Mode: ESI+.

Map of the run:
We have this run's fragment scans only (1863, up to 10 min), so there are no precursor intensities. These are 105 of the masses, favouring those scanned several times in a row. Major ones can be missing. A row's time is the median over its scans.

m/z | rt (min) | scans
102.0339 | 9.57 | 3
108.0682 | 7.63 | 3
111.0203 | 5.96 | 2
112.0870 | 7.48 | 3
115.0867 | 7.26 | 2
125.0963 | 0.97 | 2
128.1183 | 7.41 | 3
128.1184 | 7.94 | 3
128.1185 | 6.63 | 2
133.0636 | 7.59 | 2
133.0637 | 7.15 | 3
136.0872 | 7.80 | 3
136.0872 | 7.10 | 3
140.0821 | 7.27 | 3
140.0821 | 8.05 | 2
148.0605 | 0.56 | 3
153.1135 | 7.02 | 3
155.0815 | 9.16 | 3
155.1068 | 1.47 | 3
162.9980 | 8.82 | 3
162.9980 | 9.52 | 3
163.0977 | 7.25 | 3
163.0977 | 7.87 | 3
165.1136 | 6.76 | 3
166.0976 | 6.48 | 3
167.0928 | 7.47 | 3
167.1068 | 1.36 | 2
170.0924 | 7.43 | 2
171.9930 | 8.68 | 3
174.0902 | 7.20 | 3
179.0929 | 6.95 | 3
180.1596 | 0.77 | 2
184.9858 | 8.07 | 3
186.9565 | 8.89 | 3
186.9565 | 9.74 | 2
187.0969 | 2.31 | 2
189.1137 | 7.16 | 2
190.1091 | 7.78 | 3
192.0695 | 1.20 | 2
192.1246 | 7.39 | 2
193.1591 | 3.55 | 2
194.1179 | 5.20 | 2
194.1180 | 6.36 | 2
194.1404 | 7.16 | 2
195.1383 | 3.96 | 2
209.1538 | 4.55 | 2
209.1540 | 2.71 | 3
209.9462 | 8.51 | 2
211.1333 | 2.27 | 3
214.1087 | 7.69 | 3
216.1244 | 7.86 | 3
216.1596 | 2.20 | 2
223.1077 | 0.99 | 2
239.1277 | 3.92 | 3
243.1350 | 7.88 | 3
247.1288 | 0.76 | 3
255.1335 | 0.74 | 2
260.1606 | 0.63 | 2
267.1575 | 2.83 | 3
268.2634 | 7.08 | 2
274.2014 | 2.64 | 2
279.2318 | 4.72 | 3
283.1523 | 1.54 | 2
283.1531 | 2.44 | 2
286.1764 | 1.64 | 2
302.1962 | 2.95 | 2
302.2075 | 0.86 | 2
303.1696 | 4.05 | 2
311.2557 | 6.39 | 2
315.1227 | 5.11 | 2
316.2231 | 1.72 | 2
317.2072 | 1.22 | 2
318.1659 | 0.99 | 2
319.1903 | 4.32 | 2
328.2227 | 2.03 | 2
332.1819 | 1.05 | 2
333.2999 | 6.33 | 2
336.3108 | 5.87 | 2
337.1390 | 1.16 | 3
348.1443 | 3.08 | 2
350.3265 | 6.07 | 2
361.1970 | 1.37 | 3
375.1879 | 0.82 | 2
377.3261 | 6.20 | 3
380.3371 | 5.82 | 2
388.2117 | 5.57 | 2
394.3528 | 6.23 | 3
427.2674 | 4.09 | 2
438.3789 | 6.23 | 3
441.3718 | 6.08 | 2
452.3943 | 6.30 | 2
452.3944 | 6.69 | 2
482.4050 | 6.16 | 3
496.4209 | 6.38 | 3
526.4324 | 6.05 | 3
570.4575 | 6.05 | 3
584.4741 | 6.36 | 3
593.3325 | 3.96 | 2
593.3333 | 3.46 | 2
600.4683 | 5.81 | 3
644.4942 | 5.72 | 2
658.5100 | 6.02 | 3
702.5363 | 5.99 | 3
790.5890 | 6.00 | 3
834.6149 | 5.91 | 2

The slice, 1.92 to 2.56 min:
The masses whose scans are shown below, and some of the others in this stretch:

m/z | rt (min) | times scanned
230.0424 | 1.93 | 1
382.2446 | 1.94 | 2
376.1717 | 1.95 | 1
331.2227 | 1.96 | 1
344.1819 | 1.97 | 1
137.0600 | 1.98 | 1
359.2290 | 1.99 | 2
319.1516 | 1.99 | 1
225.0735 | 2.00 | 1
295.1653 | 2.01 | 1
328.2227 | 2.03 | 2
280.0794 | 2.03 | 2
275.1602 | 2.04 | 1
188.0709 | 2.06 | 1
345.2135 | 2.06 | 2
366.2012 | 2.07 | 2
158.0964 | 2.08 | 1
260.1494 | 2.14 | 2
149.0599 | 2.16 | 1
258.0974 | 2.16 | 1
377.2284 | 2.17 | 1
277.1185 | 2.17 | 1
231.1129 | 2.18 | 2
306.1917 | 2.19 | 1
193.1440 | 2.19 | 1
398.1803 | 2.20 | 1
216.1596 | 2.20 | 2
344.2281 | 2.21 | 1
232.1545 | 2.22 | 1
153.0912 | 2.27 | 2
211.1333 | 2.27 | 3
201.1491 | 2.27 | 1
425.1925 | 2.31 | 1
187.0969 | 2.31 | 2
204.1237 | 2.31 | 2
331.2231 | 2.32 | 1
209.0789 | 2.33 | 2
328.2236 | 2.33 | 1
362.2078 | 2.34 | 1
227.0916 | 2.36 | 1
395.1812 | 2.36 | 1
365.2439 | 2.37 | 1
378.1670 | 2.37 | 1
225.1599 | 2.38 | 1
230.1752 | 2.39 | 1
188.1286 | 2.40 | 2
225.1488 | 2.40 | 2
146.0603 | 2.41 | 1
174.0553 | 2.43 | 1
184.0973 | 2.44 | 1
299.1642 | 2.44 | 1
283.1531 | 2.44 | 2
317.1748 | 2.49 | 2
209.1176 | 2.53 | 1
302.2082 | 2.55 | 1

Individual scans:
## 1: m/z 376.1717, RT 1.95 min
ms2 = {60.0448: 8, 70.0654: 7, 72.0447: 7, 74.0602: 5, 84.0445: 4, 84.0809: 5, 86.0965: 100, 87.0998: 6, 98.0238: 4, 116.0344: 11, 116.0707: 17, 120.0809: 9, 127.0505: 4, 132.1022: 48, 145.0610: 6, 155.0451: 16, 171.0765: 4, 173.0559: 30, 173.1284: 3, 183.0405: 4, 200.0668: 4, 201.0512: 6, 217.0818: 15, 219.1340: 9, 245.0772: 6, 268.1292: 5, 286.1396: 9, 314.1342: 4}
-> C15H26N3O8+; most likely C15H25N3O8 as [M+H]+. No structure assigned. (p = 0.74).
Annotated peaks:
286.1396 C12H20N3O5+ loss of C3H6O3
268.1292 C12H18N3O4+
245.0772 C9H13N2O6+
219.1340 C9H19N2O4+
217.0818 C8H13N2O5+
201.0512 C7H9N2O5+
173.0559 C6H9N2O4+
155.0451 C6H7N2O3+
145.0610 C5H9N2O3+
132.1022 C6H14NO2+
127.0505 C5H7N2O2+
120.0809 C8H10N+
116.0707 C5H10NO2+
116.0344 C4H6NO3+
98.0238 C4H4NO2+
86.0965 C5H12N+
84.0809 C5H10N+
74.0602 C3H8NO+
72.0447 C3H6NO+
70.0654 C4H8N+
60.0448 C2H6NO+
Chance of each structure for C15H25N3O8 [M+H]+:
Asp-Glu-Ile, CCC(C)C(NC(=O)C(CCC(=O)O)NC(=O)C(N)CC(=O)O)C(=O)O, p=11%
Glu-Asp-Ile, CCC(C)C(NC(=O)C(CC(=O)O)NC(=O)C(N)CCC(=O)O)C(=O)O, p=11%
CC(C)CC(NC(=O)C(CC(C(=O)O)C(=O)O)NC(=O)C(C)N)C(=O)O (in silico), p=4%
CCC(C)C(NC(=O)C(CC(=O)O)NC(=O)CNC(=O)C(C)O)C(=O)O (in silico), p=3%
none of these, p=71%

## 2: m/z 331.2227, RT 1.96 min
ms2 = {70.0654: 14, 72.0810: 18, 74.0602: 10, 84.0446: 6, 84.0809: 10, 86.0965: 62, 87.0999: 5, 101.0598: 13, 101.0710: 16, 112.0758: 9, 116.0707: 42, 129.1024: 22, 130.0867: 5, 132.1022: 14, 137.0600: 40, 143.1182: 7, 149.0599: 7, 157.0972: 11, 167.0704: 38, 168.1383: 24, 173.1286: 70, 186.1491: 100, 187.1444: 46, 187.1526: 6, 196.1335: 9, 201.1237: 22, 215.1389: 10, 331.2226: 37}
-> C16H31N2O5+; most likely C16H30N2O5 as [M+H]+. No structure assigned. (p = 0.92).
Annotated peaks:
331.2226 C16H31N2O5+ precursor
215.1389 C10H19N2O3+
201.1237 C9H17N2O3+
196.1335 C11H18NO2+
187.1444 C9H19N2O2+
186.1491 C10H20NO2+
173.1286 C8H17N2O2+
168.1383 C10H18NO+
167.0704 C9H11O3+
157.0972 C7H13N2O2+
149.0599 C9H9O2+
143.1182 C7H15N2O+
137.0600 C8H9O2+
132.1022 C6H14NO2+
130.0867 C6H12NO2+
129.1024 C6H13N2O+
116.0707 C5H10NO2+
112.0758 C6H10NO+
101.0710 C4H9N2O+
101.0598 C5H9O2+
86.0965 C5H12N+
84.0809 C5H10N+
84.0446 C4H6NO+
74.0602 C3H8NO+
72.0810 C4H10N+
70.0654 C4H8N+

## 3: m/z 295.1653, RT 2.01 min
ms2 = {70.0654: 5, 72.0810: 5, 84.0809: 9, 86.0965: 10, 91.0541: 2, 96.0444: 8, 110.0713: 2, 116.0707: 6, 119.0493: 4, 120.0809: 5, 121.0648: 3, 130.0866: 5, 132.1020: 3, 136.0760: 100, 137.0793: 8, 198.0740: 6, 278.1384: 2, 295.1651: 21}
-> [M+H]+ of C15H22N2O4: H-Tyr-Ile-OH, CCC(C)C(NC(=O)C(N)Cc1ccc(O)cc1)C(=O)O, or an isomer much like it. (p = 0.90). Likely class: Carboxylic acids and derivatives.
Annotated peaks:
295.1651 C15H23N2O4+ precursor
136.0760 C8H10NO+
130.0866 C6H12NO2+
120.0809 C8H10N+
119.0493 C8H7O+
116.0707 C5H10NO2+
96.0444 C5H6NO+
86.0965 C5H12N+
84.0809 C5H10N+
72.0810 C4H10N+
70.0654 C4H8N+
Chance of each structure for C15H22N2O4 [M+H]+:
H-Tyr-Ile-OH, CCC(C)C(NC(=O)C(N)Cc1ccc(O)cc1)C(=O)O, p=16%
H-Tyr-Leu-OH, CC(C)CC(NC(=O)C(N)Cc1ccc(O)cc1)C(=O)O, p=9%
none of these, p=75%

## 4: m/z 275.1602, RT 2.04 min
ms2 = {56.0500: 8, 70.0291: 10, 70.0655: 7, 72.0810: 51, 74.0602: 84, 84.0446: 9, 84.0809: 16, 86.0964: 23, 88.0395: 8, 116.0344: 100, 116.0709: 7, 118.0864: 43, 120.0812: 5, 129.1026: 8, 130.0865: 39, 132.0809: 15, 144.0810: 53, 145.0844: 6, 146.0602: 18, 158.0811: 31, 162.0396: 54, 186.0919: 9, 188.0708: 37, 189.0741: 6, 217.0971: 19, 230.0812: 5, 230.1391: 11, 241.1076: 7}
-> C12H23N2O5+; most likely C12H22N2O5 as [M+H]+. No structure assigned. (p = 0.93). Likely class: Carboxylic acids and derivatives.
Annotated peaks:
230.1391 C11H20NO4+ loss of CH3NO
186.0919 C12H12NO+
162.0396 C5H8NO5+
158.0811 C7H12NO3+
146.0602 C9H8NO+
144.0810 C10H10N+
132.0809 C9H10N+
130.0865 C6H12NO2+
129.1026 C6H13N2O+
120.0812 C8H10N+
118.0864 C5H12NO2+
116.0709 C5H10NO2+
116.0344 C4H6NO3+
88.0395 C3H6NO2+
86.0964 C5H12N+
84.0809 C5H10N+
84.0446 C4H6NO+
74.0602 C3H8NO+
72.0810 C4H10N+
70.0655 C4H8N+
70.0291 C3H4NO+
56.0500 C3H6N+
Chance of each structure for C12H22N2O5 [M+H]+:
CCCC(=O)NC(CO)C(=O)NC(C(=O)O)C(C)C, p=21%
CCCC(=O)NC(C(=O)NC(CO)C(=O)O)C(C)C (in silico), p=4%
none of these, p=75%

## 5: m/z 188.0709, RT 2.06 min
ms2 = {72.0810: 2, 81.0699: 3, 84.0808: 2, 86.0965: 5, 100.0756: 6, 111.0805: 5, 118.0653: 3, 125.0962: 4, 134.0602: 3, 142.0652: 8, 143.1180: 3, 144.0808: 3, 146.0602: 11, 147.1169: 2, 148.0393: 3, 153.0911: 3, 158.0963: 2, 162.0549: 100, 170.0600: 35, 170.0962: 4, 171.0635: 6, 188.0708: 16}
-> Composition C11H10NO2+; not identified further. May be an in-source fragment. (p = 1.00).
Annotated peaks:
188.0708 C11H10NO2+ precursor
170.0600 C11H8NO+ loss of H2O
162.0549 C9H8NO2+ loss of C2H2
146.0602 C9H8NO+ loss of C2H2O
142.0652 C10H8N+ loss of CH2O2

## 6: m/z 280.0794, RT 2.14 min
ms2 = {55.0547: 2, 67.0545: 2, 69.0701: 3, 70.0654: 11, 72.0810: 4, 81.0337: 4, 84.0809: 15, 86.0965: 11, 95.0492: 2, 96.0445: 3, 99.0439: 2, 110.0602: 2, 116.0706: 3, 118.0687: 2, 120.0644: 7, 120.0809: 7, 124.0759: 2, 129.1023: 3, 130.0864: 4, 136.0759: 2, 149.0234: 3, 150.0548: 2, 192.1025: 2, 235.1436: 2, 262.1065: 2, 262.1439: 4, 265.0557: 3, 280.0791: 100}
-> C11H15NNaO6+; most likely C11H15NO6 as [M+Na]+. No structure assigned. Another ion of the same compound would help confirm this. (p = 0.90).
Annotated peaks:
280.0791 C11H15NNaO6+ precursor
265.0557 C10H12NNaO6+•
150.0548 C8H8NO2+
149.0234 C8H5O3+
136.0759 C8H10NO+
130.0864 C6H12NO2+
124.0759 C7H10NO+
120.0809 C8H10N+
116.0706 C5H10NO2+
110.0602 C6H8NO+
99.0439 C5H7O2+
96.0445 C5H6NO+
95.0492 C6H7O+
86.0965 C5H12N+
84.0809 C5H10N+
81.0337 C5H5O+
72.0810 C4H10N+
70.0654 C4H8N+
69.0701 C5H9+
67.0545 C5H7+
55.0547 C4H7+

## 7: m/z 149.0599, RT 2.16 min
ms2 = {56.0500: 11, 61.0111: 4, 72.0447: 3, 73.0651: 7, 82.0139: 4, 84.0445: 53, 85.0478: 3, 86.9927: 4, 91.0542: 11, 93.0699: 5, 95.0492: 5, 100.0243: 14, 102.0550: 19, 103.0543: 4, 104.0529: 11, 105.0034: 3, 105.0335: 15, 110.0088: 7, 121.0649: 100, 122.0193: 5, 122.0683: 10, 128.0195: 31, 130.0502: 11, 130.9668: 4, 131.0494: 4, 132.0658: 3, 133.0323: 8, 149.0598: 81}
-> Composition C9H9O2+; not identified further. This scan alone may not settle the call.

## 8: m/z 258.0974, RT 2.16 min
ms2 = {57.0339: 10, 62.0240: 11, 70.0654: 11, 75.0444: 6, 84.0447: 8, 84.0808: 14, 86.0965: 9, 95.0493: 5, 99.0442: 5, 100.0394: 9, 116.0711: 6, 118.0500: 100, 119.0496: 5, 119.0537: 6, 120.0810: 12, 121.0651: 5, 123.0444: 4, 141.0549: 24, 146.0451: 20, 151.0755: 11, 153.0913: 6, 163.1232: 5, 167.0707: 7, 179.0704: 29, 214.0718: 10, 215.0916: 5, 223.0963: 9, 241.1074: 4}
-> C11H16NO6+; most likely C11H15NO6 as [M+H]+. No structure assigned. (p = 0.97).
Annotated peaks:
215.0916 C10H15O5+ loss of HNCO
214.0718 C9H12NO5+ loss of C2H4O
179.0704 C10H11O3+ loss of CH5NO3
167.0707 C9H11O3+ loss of C2H5NO3
153.0913 C9H13O2+
151.0755 C9H11O2+
146.0451 C5H8NO4+
141.0549 C7H9O3+
123.0444 C7H7O2+
121.0651 C8H9O+
120.0810 C8H10N+
119.0496 C8H7O+
118.0500 C4H8NO3+
116.0711 C5H10NO2+
100.0394 C4H6NO2+
99.0442 C5H7O2+
95.0493 C6H7O+
86.0965 C5H12N+
84.0808 C5H10N+
84.0447 C4H6NO+
75.0444 C3H7O2+
70.0654 C4H8N+
62.0240 CH4NO2+
57.0339 C3H5O+

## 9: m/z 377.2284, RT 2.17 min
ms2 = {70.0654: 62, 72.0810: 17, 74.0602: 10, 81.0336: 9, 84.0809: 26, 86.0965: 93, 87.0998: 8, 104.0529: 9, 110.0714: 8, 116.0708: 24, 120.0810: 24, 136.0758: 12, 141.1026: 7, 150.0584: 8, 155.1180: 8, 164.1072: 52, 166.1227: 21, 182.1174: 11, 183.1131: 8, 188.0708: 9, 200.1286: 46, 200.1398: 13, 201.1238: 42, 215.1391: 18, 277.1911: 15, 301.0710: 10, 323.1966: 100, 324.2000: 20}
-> C17H33N2O7+; most likely C17H32N2O7 as [M+H]+. No structure assigned. (p = 0.86).
Annotated peaks:
323.1966 C17H27N2O4+ loss of 3 H2O
277.1911 C16H25N2O2+
215.1391 C10H19N2O3+
201.1238 C9H17N2O3+
200.1286 C10H18NO3+
188.0708 C11H10NO2+
183.1131 C9H15N2O2+
182.1174 C10H16NO2+
166.1227 C10H16NO+
164.1072 C10H14NO+
155.1180 C8H15N2O+
141.1026 C7H13N2O+
136.0758 C8H10NO+
120.0810 C8H10N+
116.0708 C5H10NO2+
86.0965 C5H12N+
84.0809 C5H10N+
81.0336 C5H5O+
74.0602 C3H8NO+
72.0810 C4H10N+
70.0654 C4H8N+

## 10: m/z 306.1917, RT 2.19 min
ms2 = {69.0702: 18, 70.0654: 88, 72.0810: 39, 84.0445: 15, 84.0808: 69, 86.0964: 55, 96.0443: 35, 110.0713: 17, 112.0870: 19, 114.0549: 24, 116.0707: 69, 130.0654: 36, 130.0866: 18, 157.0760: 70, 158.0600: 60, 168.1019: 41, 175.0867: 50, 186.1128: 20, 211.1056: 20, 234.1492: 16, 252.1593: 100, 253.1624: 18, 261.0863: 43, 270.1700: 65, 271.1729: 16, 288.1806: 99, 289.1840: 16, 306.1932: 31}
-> Ion formula probably C14H28NO6+. (p = 0.59).
Annotated peaks:
306.1932 C14H28NO6+ precursor
288.1806 C14H26NO5+ loss of H2O
270.1700 C14H24NO4+ loss of 2 H2O
252.1593 C14H22NO3+ loss of 3 H2O
234.1492 C14H20NO2+
186.1128 C9H16NO3+
168.1019 C9H14NO2+
158.0600 C10H8NO+
130.0866 C6H12NO2+
130.0654 C9H8N+
116.0707 C5H10NO2+
114.0549 C5H8NO2+
96.0443 C5H6NO+
86.0964 C5H12N+
84.0808 C5H10N+
84.0445 C4H6NO+
72.0810 C4H10N+
70.0654 C4H8N+
69.0702 C5H9+

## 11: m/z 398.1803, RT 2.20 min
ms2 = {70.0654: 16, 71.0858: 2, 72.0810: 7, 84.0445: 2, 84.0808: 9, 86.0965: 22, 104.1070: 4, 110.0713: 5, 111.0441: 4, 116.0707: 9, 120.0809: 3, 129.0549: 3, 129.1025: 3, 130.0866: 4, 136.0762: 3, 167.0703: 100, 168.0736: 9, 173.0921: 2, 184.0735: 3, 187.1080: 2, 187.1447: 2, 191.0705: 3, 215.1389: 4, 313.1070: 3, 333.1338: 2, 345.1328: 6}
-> Composition C19H28NO8+; not identified further. (p = 0.95).
Annotated peaks:
345.1328 C19H21O6+ loss of 2 H2O + NH3
167.0703 C9H11O3+
111.0441 C6H7O2+

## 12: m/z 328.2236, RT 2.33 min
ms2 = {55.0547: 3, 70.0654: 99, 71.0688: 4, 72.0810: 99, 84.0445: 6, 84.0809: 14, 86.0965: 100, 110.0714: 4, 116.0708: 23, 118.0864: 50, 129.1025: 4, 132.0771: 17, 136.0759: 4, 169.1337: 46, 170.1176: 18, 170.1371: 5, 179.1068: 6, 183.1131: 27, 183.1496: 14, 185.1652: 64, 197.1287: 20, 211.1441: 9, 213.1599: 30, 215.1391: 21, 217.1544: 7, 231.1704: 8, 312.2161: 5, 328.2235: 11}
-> C16H30N3O4+; most likely C16H29N3O4 as [M+H]+. No structure assigned. (p = 0.98). Likely class: Carboxylic acids and derivatives.
Annotated peaks:
328.2235 C16H30N3O4+ precursor
231.1704 C11H23N2O3+ loss of C5H7NO
217.1544 C10H21N2O3+
215.1391 C10H19N2O3+
213.1599 C11H21N2O2+
211.1441 C11H19N2O2+
197.1287 C10H17N2O2+
185.1652 C10H21N2O+
183.1496 C10H19N2O+
183.1131 C9H15N2O2+
179.1068 C11H15O2+
170.1176 C9H16NO2+
169.1337 C9H17N2O+
132.0771 C4H10N3O2+
129.1025 C6H13N2O+
118.0864 C5H12NO2+
116.0708 C5H10NO2+
86.0965 C5H12N+
84.0809 C5H10N+
84.0445 C4H6NO+
72.0810 C4H10N+
70.0654 C4H8N+
Chance of each structure for C16H29N3O4 [M+H]+:
Ile-Val-Pro, CCC(C)C(N)C(=O)NC(C(=O)N1CCCC1C(=O)O)C(C)C, p=8%
Leu-Val-Pro, CC(C)CC(N)C(=O)NC(C(=O)N1CCCC1C(=O)O)C(C)C, p=5%
none of these, p=87%

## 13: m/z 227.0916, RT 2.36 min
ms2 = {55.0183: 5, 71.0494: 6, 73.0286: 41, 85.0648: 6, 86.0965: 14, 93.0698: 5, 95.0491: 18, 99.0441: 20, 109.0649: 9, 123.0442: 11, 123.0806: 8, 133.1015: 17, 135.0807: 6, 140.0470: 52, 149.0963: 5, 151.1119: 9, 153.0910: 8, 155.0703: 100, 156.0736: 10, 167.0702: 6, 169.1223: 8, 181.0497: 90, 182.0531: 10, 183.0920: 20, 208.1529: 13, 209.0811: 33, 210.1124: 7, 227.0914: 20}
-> Level 4: C11H15O5+.
Annotated peaks:
227.0914 C11H15O5+ precursor
209.0811 C11H13O4+ loss of H2O
181.0497 C9H9O4+ loss of C2H6O
167.0702 C9H11O3+ loss of C2H4O2
155.0703 C8H11O3+ loss of C3H4O2
153.0910 C9H13O2+ loss of C2H2O3
149.0963 C10H13O+ loss of CH2O4
140.0470 C7H8O3+•
135.0807 C9H11O+ loss of C2H4O4
123.0806 C8H11O+
123.0442 C7H7O2+
109.0649 C7H9O+
99.0441 C5H7O2+
95.0491 C6H7O+
93.0698 C7H9+
85.0648 C5H9O+
73.0286 C3H5O2+
71.0494 C4H7O+
55.0183 C3H3O+

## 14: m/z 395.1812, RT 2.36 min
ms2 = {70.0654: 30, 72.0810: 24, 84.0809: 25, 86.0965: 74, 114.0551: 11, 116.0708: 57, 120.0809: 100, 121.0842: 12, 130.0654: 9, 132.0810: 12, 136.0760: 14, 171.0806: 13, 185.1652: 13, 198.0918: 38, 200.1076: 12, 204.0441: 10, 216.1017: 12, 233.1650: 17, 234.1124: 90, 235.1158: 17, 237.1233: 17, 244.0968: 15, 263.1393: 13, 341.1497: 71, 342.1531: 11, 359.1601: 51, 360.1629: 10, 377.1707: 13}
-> C19H27N2O7+; most likely C19H26N2O7 as [M+H]+. No structure assigned. (p = 0.92).
Annotated peaks:
377.1707 C19H25N2O6+ loss of H2O
359.1601 C19H23N2O5+ loss of 2 H2O
341.1497 C19H21N2O4+ loss of 3 H2O
263.1393 C14H19N2O3+
244.0968 C14H14NO3+
237.1233 C12H17N2O3+
234.1124 C13H16NO3+
233.1650 C14H21N2O+
216.1017 C13H14NO2+
200.1076 C13H14NO+
198.0918 C13H12NO+
185.1652 C10H21N2O+
171.0806 C12H11O+
136.0760 C8H10NO+
132.0810 C9H10N+
130.0654 C9H8N+
120.0809 C8H10N+
116.0708 C5H10NO2+
114.0551 C5H8NO2+
86.0965 C5H12N+
84.0809 C5H10N+
72.0810 C4H10N+
70.0654 C4H8N+

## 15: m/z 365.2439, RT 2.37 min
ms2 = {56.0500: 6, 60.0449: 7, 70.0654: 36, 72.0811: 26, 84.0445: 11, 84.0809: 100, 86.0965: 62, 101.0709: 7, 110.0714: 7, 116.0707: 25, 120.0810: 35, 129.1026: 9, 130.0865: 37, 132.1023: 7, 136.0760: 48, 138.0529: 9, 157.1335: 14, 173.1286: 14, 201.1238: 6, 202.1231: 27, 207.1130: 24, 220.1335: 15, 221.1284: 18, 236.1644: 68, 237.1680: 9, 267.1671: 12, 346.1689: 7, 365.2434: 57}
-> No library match. Ranked ion formulas (unconfirmed): C20H33N2O4+ 0.80. If right, neutral C20H32N2O4, [M+H]+. Under C20H33N2O4+: fragments: 236.1644 C14H22NO2+, 221.1284 C12H17N2O2+, 220.1335 C13H18NO2+, 207.1130 C11H15N2O2+, 202.1231 C13H16NO+, 201.1238 C9H17N2O3+, 173.1286 C8H17N2O2+, 157.1335 C8H17N2O+, 136.0760 C8H10NO+, 132.1023 C6H14NO2+, 130.0865 C6H12NO2+, 129.1026 C6H13N2O+, 120.0810 C8H10N+, 116.0707 C5H10NO2+, 101.0709 C4H9N2O+, 86.0965 C5H12N+, 84.0809 C5H10N+, 84.0445 C4H6NO+, 72.0811 C4H10N+, 70.0654 C4H8N+, 60.0449 C2H6NO+, 56.0500 C3H6N+.

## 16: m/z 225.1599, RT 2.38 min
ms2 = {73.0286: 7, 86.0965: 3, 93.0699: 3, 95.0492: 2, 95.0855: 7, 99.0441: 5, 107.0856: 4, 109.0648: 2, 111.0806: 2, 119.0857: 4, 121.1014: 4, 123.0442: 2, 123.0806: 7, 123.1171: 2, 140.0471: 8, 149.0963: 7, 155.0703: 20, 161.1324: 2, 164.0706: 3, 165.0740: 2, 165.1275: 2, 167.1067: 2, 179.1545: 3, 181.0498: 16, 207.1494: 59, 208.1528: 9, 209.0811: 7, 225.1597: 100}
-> C12H21N2O2+; most likely C12H20N2O2 as [M+H]+. No structure assigned. (p = 0.96).
Annotated peaks:
225.1597 C12H21N2O2+ precursor
207.1494 C12H19N2O+ loss of H2O
179.1545 C11H19N2+ loss of CH2O2
149.0963 C10H13O+ loss of C2H8N2O
123.0806 C8H11O+
121.1014 C9H13+
119.0857 C9H11+
107.0856 C8H11+
99.0441 C5H7O2+
95.0855 C7H11+
93.0699 C7H9+
86.0965 C5H12N+
73.0286 C3H5O2+

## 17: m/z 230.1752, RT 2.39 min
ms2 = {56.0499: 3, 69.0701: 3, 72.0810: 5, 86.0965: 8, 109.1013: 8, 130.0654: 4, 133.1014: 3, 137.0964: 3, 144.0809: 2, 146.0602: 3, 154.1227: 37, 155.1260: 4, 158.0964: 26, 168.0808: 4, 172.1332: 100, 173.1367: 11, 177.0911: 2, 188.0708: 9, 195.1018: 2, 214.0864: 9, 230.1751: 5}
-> C12H24NO3+; most likely C12H23NO3 as [M+H]+. No structure assigned. (p = 0.94).
Annotated peaks:
230.1751 C12H24NO3+ precursor
172.1332 C9H18NO2+ loss of C3H6O
154.1227 C9H16NO+ loss of C3H8O2
109.1013 C8H13+
86.0965 C5H12N+
72.0810 C4H10N+

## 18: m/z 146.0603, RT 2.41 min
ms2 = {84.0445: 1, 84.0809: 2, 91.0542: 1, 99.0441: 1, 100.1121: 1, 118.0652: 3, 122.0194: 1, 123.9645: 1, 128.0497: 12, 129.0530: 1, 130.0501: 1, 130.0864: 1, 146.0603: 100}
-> Composition C9H8NO+; not identified further. (p = 0.92).
Annotated peaks:
146.0603 C9H8NO+ precursor
128.0497 C9H6N+ loss of H2O
118.0652 C8H8N+ loss of CO
91.0542 C7H7+ loss of C2HNO

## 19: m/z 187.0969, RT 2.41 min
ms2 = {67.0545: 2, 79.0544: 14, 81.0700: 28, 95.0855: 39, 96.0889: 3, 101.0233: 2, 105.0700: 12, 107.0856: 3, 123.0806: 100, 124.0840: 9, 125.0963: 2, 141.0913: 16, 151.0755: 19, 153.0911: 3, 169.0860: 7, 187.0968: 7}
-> Composition C9H15O4+; not identified further. (p = 1.00).
Annotated peaks:
187.0968 C9H15O4+ precursor
169.0860 C9H13O3+ loss of H2O
151.0755 C9H11O2+ loss of 2 H2O
141.0913 C8H13O2+ loss of CH2O2
123.0806 C8H11O+ loss of CH2O2 + H2O
105.0700 C8H9+
95.0855 C7H11+ loss of C2H4O4
81.0700 C6H9+
79.0544 C6H7+

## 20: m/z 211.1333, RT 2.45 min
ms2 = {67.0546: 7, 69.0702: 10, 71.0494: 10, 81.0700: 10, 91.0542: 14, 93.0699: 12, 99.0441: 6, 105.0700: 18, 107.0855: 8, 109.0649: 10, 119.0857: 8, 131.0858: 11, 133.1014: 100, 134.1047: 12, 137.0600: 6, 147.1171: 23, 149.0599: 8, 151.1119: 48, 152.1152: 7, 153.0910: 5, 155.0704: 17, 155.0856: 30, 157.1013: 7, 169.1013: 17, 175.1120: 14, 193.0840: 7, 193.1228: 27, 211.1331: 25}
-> C12H18O3, [M+H]+: Jasmonic acid or an isomer (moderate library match). CCC=CCC1C(=O)CCC1CC(=O)O.
Annotated peaks:
211.1331 C12H19O3+ precursor
193.1228 C12H17O2+ loss of H2O
175.1120 C12H15O+ loss of 2 H2O
157.1013 C12H13+ loss of 3 H2O
155.0704 C8H11O3+ loss of C4H8
151.1119 C10H15O+ loss of C2H4O2
147.1171 C11H15+ loss of CH2O2 + H2O
137.0600 C8H9O2+ loss of C4H10O
133.1014 C10H13+ loss of C2H6O3
131.0858 C10H11+
119.0857 C9H11+ loss of C3H8O3
109.0649 C7H9O+
107.0855 C8H11+
105.0700 C8H9+
93.0699 C7H9+
91.0542 C7H7+
81.0700 C6H9+
71.0494 C4H7O+
69.0702 C5H9+
67.0546 C5H7+

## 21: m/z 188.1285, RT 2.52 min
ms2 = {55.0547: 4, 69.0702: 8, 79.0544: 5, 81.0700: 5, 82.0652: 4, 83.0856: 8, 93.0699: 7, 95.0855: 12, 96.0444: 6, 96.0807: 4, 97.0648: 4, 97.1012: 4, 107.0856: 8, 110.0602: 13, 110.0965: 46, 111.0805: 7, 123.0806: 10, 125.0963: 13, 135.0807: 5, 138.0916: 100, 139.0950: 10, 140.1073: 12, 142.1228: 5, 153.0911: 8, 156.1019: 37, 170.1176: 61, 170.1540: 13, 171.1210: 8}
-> C9H18NO3+; most likely C9H17NO3 as [M+H]+. No structure assigned. (p = 0.97).
Annotated peaks:
170.1176 C9H16NO2+ loss of H2O
156.1019 C8H14NO2+ loss of CH4O
153.0911 C9H13O2+ loss of H2O + NH3
142.1228 C8H16NO+ loss of CH2O2
140.1073 C8H14NO+ loss of CH4O2
138.0916 C8H12NO+
135.0807 C9H11O+ loss of 2 H2O + NH3
125.0963 C8H13O+ loss of CH5NO2
123.0806 C8H11O+
111.0805 C7H11O+ loss of C2H7NO2
110.0965 C7H12N+ loss of C2H6O3
110.0602 C6H8NO+
107.0856 C8H11+
97.0648 C6H9O+ loss of C3H9NO2
96.0807 C6H10N+ loss of C3H8O3
96.0444 C5H6NO+
95.0855 C7H11+ loss of C2H7NO3
93.0699 C7H9+
83.0856 C6H11+
82.0652 C5H8N+
81.0700 C6H9+
79.0544 C6H7+
69.0702 C5H9+
55.0547 C4H7+

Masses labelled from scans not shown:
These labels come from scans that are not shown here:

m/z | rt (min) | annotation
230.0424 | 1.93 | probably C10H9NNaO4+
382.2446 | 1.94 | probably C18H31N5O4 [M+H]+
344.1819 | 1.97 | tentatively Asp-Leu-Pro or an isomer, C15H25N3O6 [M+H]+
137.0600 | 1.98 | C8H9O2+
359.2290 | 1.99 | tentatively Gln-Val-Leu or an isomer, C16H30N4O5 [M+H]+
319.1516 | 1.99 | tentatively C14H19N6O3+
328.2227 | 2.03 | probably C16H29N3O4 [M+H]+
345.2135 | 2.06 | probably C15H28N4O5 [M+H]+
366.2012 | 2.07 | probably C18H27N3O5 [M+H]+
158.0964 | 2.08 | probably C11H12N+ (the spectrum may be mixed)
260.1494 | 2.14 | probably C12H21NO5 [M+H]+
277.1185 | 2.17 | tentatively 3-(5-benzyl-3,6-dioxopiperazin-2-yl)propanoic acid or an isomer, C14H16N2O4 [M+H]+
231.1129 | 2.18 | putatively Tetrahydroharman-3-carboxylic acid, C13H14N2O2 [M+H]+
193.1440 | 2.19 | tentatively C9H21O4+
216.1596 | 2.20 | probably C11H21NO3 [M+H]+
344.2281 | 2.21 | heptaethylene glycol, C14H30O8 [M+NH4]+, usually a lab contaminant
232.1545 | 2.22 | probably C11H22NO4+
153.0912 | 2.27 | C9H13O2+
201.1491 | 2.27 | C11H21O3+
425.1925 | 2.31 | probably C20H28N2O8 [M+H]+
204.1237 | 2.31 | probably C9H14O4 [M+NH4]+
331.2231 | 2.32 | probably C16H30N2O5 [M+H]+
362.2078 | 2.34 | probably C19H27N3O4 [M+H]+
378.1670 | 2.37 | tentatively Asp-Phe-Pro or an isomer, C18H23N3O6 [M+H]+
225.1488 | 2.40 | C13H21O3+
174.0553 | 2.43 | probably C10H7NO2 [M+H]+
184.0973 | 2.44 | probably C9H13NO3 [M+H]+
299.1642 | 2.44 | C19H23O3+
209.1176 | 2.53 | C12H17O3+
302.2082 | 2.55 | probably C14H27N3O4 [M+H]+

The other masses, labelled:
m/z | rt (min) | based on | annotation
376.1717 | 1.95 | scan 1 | probably C15H25N3O8 [M+H]+
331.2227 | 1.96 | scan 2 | probably C16H30N2O5 [M+H]+
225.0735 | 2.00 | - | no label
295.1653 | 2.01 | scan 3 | H-Tyr-Ile-OH or an isomer, C15H22N2O4 [M+H]+
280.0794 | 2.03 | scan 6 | probably C11H15NO6 [M+Na]+
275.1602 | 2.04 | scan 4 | probably C12H22N2O5 [M+H]+
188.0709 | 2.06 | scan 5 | C11H10NO2+
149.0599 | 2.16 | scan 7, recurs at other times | probably C9H9O2+ (perhaps background, or a peak's tail)
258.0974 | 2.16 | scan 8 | probably C11H15NO6 [M+H]+
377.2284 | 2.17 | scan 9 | probably C17H32N2O7 [M+H]+
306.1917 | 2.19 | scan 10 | tentatively C14H28NO6+
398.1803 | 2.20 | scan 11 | C19H28NO8+
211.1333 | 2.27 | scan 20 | tentatively Jasmonic acid or an isomer, C12H18O3 [M+H]+
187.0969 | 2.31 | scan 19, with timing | probably [M+H]+ of the molecule that gives 204.1237 (C9H14O4)
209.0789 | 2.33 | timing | probably [M+Na]+ of the molecule that gives 204.1237 (C9H14O4)
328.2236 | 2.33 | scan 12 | probably C16H29N3O4 [M+H]+
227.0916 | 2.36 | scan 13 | C11H15O5+
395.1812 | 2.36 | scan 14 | probably C19H26N2O7 [M+H]+
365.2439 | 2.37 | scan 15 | no label
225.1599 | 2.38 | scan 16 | probably C12H20N2O2 [M+H]+
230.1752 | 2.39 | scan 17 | probably C12H23NO3 [M+H]+
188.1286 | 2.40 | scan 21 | probably C9H17NO3 [M+H]+
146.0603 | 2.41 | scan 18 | C9H8NO+
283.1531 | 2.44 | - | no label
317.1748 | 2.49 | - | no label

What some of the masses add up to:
- At 2.31 min, 3 masses probably come from one molecule, C9H14O4: 204.1237 [M+NH4]+, 187.0969 [M+H]+ and 209.0789 [M+Na]+.